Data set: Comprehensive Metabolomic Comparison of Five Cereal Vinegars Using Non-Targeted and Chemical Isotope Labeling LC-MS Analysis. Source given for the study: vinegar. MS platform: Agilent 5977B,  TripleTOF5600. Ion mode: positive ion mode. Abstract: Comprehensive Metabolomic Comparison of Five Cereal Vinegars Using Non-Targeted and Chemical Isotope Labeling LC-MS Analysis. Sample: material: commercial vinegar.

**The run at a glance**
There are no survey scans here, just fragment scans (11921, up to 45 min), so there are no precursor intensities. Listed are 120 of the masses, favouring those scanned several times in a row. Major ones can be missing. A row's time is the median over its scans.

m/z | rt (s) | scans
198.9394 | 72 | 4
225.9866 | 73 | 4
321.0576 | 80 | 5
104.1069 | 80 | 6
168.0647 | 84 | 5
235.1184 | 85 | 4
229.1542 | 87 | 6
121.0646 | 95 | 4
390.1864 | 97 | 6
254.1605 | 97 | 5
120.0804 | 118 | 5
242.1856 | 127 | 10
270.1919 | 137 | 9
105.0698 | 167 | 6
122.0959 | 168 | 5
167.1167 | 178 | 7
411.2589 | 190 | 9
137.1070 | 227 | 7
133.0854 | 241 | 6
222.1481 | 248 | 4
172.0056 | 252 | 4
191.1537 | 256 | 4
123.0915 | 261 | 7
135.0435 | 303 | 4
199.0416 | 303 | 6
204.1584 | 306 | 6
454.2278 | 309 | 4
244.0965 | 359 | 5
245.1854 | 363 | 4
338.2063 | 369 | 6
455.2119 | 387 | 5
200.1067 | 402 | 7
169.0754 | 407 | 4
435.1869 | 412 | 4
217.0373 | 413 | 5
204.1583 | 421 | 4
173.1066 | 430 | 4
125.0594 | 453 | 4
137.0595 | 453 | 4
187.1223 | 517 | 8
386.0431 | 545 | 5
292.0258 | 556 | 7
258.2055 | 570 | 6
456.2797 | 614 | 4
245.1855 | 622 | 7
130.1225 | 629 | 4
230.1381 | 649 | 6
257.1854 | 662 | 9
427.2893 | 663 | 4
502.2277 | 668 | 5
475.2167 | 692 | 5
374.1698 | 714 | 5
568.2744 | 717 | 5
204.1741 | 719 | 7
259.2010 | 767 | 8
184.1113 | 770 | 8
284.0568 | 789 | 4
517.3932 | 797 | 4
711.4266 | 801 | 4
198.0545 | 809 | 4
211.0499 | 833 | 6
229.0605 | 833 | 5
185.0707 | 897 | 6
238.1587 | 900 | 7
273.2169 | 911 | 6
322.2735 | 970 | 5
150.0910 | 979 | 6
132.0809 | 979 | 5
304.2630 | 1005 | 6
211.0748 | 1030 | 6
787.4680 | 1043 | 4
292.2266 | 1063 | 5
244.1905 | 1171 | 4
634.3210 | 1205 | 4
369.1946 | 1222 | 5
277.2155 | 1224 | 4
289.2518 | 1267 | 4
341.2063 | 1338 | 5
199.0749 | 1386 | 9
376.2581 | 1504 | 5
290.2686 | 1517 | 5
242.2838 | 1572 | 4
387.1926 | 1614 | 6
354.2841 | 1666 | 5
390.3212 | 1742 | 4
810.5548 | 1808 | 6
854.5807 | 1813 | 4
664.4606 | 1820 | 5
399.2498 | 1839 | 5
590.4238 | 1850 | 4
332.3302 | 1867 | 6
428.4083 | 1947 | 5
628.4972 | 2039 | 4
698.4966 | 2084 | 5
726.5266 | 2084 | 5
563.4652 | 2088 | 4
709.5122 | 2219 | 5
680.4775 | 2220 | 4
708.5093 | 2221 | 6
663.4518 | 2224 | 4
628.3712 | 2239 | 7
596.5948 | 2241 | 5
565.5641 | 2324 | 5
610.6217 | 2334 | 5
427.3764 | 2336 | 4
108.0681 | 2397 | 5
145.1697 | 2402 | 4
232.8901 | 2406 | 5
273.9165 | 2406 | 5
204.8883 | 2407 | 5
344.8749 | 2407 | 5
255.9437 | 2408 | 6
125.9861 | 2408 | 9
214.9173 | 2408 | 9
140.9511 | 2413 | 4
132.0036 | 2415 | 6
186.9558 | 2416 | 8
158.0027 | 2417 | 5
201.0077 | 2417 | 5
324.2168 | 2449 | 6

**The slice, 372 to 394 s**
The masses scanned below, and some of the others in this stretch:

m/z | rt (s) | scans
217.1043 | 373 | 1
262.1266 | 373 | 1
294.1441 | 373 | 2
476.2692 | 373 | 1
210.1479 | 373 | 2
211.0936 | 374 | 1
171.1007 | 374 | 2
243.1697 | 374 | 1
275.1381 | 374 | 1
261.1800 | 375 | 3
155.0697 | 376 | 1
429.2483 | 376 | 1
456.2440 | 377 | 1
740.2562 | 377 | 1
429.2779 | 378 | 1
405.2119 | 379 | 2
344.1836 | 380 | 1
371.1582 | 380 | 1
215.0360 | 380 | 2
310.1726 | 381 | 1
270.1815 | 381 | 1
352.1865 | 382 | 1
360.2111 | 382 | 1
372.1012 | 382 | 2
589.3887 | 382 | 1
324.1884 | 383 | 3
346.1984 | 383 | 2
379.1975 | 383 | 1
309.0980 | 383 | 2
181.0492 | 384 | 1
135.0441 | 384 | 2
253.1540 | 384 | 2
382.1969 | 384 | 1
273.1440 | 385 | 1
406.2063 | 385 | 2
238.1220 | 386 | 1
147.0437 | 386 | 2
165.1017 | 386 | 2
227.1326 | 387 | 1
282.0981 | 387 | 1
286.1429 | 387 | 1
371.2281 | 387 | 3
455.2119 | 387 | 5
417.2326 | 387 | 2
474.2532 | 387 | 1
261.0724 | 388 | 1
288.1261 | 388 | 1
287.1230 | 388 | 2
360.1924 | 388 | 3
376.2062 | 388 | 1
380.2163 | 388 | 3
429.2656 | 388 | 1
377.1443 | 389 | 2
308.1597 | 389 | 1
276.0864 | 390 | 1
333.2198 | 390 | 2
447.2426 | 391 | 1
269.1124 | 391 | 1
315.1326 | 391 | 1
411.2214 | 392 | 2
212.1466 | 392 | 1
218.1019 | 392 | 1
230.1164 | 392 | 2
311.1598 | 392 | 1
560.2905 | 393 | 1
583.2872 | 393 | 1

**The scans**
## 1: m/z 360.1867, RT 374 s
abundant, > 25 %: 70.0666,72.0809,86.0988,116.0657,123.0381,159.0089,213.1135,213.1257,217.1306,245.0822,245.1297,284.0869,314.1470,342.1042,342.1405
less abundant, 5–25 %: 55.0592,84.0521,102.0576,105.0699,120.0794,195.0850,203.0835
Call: Likely formula C17H27N3O4 ([M+Na]+, ion C17H27N3NaO4+). This ion alone may not settle the call. (p = 0.91).
Peak formulas, by exact mass:
  314.1470 = C15H21N3NaO3+
  245.1297 = C14H17N2O2+
  217.1306 = C11H18N2NaO+
  213.1257 = C13H18NaO+
  213.1135 = C11H17O4+
  120.0794 = C6H11NNa+
  105.0699 = C8H9+
  72.0809 = C4H10N+

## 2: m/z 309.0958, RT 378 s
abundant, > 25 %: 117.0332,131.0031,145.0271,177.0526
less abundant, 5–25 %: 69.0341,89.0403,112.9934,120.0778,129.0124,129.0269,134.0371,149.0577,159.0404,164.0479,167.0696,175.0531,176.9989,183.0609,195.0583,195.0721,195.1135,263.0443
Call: Best ion formula, uncertain: C15H17O7+. May be an in-source fragment. Much of the strong signal is not assigned to this ion.

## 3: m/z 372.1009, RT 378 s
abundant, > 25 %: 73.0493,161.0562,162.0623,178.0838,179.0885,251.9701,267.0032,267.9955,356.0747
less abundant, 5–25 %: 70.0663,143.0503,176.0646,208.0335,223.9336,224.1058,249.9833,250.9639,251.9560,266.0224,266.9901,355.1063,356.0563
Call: Small ions: 70.0663 C4H8N+. No formula scored well. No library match.

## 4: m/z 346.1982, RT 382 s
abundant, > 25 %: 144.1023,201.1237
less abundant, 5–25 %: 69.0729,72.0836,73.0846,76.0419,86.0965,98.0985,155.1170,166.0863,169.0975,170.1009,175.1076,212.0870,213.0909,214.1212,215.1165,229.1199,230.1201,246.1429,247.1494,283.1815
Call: Best ion formula, uncertain: C20H28NO4+. A better scan would help confirm this. Much of the strong signal is not assigned to this ion.

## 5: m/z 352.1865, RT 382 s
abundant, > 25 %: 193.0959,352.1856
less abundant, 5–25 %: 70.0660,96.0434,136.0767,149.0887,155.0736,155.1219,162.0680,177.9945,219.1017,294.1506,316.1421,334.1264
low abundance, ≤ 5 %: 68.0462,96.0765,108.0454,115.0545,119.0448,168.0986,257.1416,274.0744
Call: Small ions: 136.0767 C8H10NO+, 115.0545 C9H7+, 108.0454 C6H6NO+, 70.0660 C4H8N+. Often a marker: 136.0767 (tyrosine immonium), 70.0660 (proline immonium); isomers are possible. No formula scored well. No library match.

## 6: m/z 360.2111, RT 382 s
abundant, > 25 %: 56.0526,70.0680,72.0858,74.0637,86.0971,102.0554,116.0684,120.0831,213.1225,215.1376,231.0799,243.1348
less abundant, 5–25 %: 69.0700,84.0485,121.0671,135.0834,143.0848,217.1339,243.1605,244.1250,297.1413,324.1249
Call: Best ion formula, uncertain: C16H30N3O6+.

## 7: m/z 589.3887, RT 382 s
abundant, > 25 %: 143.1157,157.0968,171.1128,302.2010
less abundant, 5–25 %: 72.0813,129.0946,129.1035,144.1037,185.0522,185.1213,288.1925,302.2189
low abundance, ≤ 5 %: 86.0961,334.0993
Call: Small ions: 129.1035 C6H13N2O+, 72.0813 C4H10N+. No formula scored well. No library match.

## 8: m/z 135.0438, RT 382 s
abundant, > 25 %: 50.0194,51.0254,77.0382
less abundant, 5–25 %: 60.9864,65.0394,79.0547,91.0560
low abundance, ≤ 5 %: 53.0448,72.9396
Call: Likely formula C8H6O2 ([M+H]+, ion C8H7O2+). (p = 0.80).
Peak formulas, by exact mass:
  79.0547 = C6H7+
  77.0382 = C6H5+
  65.0394 = C5H5+

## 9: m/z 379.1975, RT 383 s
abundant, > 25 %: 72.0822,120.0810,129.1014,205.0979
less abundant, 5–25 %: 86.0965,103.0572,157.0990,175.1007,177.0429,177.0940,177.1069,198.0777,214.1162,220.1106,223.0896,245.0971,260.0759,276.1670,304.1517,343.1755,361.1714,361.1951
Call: Best ion formula, uncertain: C18H27N4O5+. (p = 0.57).
Peak formulas, by exact mass:
  343.1755 = C18H23N4O3+
  205.0979 = C11H13N2O2+
  198.0777 = C9H12NO4+
  129.1014 = C6H13N2O+
  120.0810 = C8H10N+
  86.0965 = C5H12N+

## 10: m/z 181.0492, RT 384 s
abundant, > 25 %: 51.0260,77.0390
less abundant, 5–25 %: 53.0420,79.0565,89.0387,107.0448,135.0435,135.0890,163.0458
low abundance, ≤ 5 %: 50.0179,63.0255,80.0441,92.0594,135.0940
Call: Likely formula C9H8O4 ([M+H]+, ion C9H9O4+). (p = 0.99).
Peak formulas, by exact mass:
  135.0435 = C8H7O2+
  89.0387 = C7H5+
  77.0390 = C6H5+

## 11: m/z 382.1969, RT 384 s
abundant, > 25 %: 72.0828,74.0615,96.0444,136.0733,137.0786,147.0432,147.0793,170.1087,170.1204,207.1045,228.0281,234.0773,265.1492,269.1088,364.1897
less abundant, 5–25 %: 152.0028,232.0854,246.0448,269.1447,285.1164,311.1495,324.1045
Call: Neutral losses: H2O to 364.1897. No formula scored well. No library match.

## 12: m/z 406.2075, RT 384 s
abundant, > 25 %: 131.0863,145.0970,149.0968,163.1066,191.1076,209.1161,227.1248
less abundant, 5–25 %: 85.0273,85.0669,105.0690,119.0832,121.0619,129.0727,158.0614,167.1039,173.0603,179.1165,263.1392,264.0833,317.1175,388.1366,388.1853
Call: Small ions: 149.0968 C10H13O+, 145.0970 C6H13N2O2+, 131.0863 C10H11+. No formula scored well. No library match.

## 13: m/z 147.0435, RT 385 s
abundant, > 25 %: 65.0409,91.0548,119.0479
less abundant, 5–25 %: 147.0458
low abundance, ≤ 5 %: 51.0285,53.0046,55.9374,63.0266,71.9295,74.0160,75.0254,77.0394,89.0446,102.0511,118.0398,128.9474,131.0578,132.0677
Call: The ion is C9H7O2+. May be an in-source fragment.

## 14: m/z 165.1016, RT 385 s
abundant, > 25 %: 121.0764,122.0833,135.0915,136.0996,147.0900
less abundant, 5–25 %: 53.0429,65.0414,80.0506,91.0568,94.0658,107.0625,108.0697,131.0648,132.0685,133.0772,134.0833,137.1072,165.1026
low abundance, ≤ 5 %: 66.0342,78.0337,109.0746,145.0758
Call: Likely formula C9H12N2O ([M+H]+, ion C9H13N2O+). (p = 0.96). Likely class: Diazines.
Peak formulas, by exact mass:
  165.1026 = C9H13N2O+ precursor
  137.1072 = C8H13N2+
  136.0996 = C8H12N2+•
  135.0915 = C8H11N2+
  133.0772 = C8H9N2+
  132.0685 = C8H8N2+•
  122.0833 = C7H10N2+•
  121.0764 = C7H9N2+
  94.0658 = C6H8N+
  80.0506 = C5H6N+
  78.0337 = C5H4N+

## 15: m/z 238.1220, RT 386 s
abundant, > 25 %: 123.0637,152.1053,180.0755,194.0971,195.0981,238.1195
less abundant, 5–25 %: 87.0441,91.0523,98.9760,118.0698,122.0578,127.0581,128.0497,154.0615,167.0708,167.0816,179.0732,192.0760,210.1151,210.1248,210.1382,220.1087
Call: Small ions: 128.0497 C9H6N+, 87.0441 C4H7O2+. No formula scored well. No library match.

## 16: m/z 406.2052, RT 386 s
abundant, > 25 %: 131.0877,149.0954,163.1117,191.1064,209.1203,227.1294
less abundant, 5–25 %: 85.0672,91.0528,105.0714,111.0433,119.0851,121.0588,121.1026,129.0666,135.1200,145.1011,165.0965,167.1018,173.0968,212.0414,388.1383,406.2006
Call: The ion is C18H32NO9+. (p = 1.00). Likely class: Fatty Acyls.
Peak formulas, by exact mass:
  227.1294 = C12H19O4+
  212.0414 = C5H10NO8+
  209.1203 = C15H15N+•
  191.1064 = C12H15O2+
  173.0968 = C12H13O+
  163.1117 = C11H15O+
  149.0954 = C10H13O+
  145.1011 = C11H13+
  119.0851 = C9H11+
  111.0433 = C6H7O2+

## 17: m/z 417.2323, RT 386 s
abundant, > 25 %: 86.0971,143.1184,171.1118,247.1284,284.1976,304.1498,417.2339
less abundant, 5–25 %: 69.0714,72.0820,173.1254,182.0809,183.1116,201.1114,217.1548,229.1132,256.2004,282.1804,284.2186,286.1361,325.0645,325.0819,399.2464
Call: Likely formula C18H32N4O7 ([M+H]+, ion C18H33N4O7+). (p = 0.93).
Peak formulas, by exact mass:
  417.2339 = C18H33N4O7+ precursor
  304.1498 = C12H22N3O6+
  284.1976 = C14H26N3O3+
  282.1804 = C14H24N3O3+
  256.2004 = C13H26N3O2+
  247.1284 = C10H19N2O5+
  229.1132 = C5H17N4O6+
  217.1548 = C10H21N2O3+
  201.1114 = C10H17O4+
  183.1116 = C9H15N2O2+
  182.0809 = C9H12NO3+
  171.1118 = C8H15N2O2+
  143.1184 = C7H15N2O+
  86.0971 = C5H12N+
  72.0820 = C4H10N+

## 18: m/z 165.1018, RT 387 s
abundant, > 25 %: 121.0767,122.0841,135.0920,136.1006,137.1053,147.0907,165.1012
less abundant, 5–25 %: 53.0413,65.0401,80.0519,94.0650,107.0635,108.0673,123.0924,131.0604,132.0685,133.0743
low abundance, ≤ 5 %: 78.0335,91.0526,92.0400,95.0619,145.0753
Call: Likely formula C9H12N2O ([M+H]+, ion C9H13N2O+). (p = 0.97). Likely class: Diazines.
Peak formulas, by exact mass:
  165.1012 = C9H13N2O+ precursor
  147.0907 = C9H11N2+
  136.1006 = C8H12N2+•
  135.0920 = C8H11N2+
  132.0685 = C8H8N2+•
  131.0604 = C8H7N2+
  123.0924 = C7H11N2+
  122.0841 = C7H10N2+•
  121.0767 = C7H9N2+
  94.0650 = C6H8N+

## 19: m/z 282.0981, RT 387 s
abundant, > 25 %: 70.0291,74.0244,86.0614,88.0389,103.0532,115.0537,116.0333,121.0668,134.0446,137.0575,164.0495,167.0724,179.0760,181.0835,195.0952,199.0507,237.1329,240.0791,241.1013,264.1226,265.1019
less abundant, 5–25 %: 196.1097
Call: Small ions: 116.0333 C4H6NO3+, 115.0537 C9H7+, 88.0389 C3H6NO2+, 74.0244 C2H4NO2+, 70.0291 C3H4NO+. No formula scored well. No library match.

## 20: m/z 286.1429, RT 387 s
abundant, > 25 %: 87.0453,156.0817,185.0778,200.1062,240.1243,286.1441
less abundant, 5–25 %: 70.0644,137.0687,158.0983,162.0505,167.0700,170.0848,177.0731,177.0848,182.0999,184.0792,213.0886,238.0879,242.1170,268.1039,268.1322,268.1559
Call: Likely formula C17H19NO3 ([M+H]+, ion C17H20NO3+). (p = 0.81).
Peak formulas, by exact mass:
  286.1441 = C17H20NO3+ precursor
  268.1322 = C17H18NO2+
  242.1170 = C15H16NO2+
  238.0879 = C15H12NO2+
  200.1062 = C13H14NO+
  167.0700 = C9H11O3+
  156.0817 = C11H10N+
  70.0644 = C4H8N+

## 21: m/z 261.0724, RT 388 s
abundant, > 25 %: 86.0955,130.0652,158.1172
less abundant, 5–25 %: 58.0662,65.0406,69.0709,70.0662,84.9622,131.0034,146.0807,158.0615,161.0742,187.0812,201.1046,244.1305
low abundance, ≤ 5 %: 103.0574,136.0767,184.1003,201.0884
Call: Small ions: 146.0807 C6H12NO3+, 86.0955 C5H12N+, 70.0662 C4H8N+, 69.0709 C5H9+, 58.0662 C3H8N+. Often a marker: 86.0955 (leucine or isoleucine immonium); isomers are possible. Formula candidates: C10H17N2O2S2+, score 0.26. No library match.

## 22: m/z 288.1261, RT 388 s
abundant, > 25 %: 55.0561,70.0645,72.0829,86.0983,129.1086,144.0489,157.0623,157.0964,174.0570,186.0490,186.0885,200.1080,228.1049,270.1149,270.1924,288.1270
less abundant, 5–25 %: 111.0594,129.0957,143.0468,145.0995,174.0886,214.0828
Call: Neutral losses: C2H4O2 to 228.1049. Small ions: 70.0645 C4H8N+. Often a marker: 70.0645 (proline immonium); isomers are possible. No formula scored well. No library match.

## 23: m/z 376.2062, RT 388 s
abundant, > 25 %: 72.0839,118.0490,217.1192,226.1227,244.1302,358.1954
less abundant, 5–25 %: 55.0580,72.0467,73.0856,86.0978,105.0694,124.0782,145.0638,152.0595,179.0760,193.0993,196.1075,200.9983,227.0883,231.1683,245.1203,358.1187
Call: Best ion formula, uncertain: C16H30N3O7+. (p = 0.57).
Peak formulas, by exact mass:
  358.1954 = C16H28N3O6+
  244.1302 = C10H18N3O4+
  227.0883 = C6H15N2O7+
  226.1227 = C15H16NO+
  217.1192 = C9H17N2O4+
  196.1075 = C9H14N3O2+
  118.0490 = C4H8NO3+
  105.0694 = C8H9+

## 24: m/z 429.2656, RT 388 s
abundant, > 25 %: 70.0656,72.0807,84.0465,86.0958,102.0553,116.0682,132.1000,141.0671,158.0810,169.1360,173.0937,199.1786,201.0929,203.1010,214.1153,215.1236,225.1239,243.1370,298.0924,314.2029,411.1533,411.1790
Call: Small ions: 102.0553 C4H8NO2+, 86.0958 C5H12N+, 72.0807 C4H10N+, 70.0656 C4H8N+. Often a marker: 86.0958 (leucine or isoleucine immonium), 70.0656 (proline immonium); isomers are possible. No formula scored well. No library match.

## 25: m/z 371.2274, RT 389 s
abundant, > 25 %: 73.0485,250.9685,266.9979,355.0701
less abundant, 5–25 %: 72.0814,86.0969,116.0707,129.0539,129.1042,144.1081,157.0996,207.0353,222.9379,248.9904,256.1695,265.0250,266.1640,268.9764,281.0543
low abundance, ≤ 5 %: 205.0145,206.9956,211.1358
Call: Small ions: 116.0707 C5H10NO2+, 86.0969 C5H12N+, 72.0814 C4H10N+. No formula scored well. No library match.

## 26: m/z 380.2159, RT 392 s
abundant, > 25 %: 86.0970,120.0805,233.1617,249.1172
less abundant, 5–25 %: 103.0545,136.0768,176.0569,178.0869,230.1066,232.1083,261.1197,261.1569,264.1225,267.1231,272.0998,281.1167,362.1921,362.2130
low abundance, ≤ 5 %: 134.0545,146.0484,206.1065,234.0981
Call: Best ion formula, uncertain: C19H30N3O5+. (p = 0.58).
Peak formulas, by exact mass:
  267.1231 = C14H19O5+
  264.1225 = C14H18NO4+
  232.1083 = C12H14N3O2+
  178.0869 = C10H12NO2+
  136.0768 = C8H10NO+
  120.0805 = C8H10N+
  103.0545 = C8H7+
  86.0970 = C5H12N+
Ranked candidates for C19H29N3O5 [M+H]+:
  Leu-Phe-Thr, CC(C)CC(N)C(=O)NC(Cc1ccccc1)C(=O)NC(C(=O)O)C(C)O 14%
  Phe-Ile-Thr, CCC(C)C(NC(=O)C(N)Cc1ccccc1)C(=O)NC(C(=O)O)C(C)O 7%
  Phe-Thr-Ile, CCC(C)C(NC(=O)C(NC(=O)C(N)Cc1ccccc1)C(C)O)C(=O)O 6%
  Ile-Phe-Thr, CCC(C)C(N)C(=O)NC(Cc1ccccc1)C(=O)NC(C(=O)O)C(C)O 5%
  Phe-Thr-Leu, CC(C)CC(NC(=O)C(NC(=O)C(N)Cc1ccccc1)C(C)O)C(=O)O 4%
  something else 64%

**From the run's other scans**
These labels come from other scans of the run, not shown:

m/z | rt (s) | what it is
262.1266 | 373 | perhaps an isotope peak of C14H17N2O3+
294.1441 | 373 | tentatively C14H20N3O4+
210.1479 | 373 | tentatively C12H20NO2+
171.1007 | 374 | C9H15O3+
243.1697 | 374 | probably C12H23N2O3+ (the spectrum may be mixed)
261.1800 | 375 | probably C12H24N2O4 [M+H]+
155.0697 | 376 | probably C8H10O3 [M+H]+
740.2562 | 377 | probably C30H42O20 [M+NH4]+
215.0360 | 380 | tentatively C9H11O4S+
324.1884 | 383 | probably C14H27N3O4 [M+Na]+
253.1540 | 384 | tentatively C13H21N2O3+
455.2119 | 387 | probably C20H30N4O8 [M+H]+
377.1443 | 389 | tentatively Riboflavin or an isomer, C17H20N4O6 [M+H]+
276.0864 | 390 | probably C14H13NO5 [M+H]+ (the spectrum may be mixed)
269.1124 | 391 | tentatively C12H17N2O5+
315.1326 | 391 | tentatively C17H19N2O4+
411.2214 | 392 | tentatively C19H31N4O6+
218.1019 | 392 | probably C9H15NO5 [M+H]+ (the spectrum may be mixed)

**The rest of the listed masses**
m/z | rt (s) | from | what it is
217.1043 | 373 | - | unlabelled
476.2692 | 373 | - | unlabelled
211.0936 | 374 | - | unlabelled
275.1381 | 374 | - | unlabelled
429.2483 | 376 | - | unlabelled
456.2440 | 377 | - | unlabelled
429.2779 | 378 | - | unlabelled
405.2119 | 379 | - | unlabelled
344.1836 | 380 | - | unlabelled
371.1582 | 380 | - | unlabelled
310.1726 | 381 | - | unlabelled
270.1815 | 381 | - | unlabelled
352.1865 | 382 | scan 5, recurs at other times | unlabelled (perhaps background, or a peak's tail)
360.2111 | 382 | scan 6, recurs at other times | tentatively C16H30N3O6+ (perhaps background, or a peak's tail)
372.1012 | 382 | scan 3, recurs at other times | unlabelled (perhaps background, or a peak's tail)
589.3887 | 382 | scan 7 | unlabelled
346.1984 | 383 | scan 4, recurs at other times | tentatively C20H28NO4+ (the spectrum may be mixed) (perhaps background, or a peak's tail)
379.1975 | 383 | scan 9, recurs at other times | tentatively C18H27N4O5+ (perhaps background, or a peak's tail)
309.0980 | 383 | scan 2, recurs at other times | tentatively C15H17O7+ (the spectrum may be mixed) (perhaps background, or a peak's tail)
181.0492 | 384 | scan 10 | probably C9H8O4 [M+H]+
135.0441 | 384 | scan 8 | probably C8H6O2 [M+H]+
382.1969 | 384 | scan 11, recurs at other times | unlabelled (perhaps background, or a peak's tail)
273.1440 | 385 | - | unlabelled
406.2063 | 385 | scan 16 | C18H32NO9+
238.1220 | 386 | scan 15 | unlabelled
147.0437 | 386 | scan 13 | probably C9H7O2+
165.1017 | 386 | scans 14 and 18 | probably C9H12N2O [M+H]+
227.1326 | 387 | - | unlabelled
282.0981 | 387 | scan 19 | unlabelled
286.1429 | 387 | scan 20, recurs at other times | probably C17H19NO3 [M+H]+ (perhaps background, or a peak's tail)
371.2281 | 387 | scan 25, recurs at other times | unlabelled (perhaps background, or a peak's tail)
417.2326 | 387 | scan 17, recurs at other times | probably C18H32N4O7 [M+H]+ (perhaps background, or a peak's tail)
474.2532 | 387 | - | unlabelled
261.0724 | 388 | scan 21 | unlabelled
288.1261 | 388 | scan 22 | unlabelled
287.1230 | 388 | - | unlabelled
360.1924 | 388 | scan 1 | probably C17H27N3O4 [M+Na]+
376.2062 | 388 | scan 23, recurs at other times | tentatively C16H30N3O7+ (perhaps background, or a peak's tail)
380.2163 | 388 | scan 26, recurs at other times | tentatively C19H30N3O5+ (perhaps background, or a peak's tail)
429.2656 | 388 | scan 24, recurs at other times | unlabelled (perhaps background, or a peak's tail)
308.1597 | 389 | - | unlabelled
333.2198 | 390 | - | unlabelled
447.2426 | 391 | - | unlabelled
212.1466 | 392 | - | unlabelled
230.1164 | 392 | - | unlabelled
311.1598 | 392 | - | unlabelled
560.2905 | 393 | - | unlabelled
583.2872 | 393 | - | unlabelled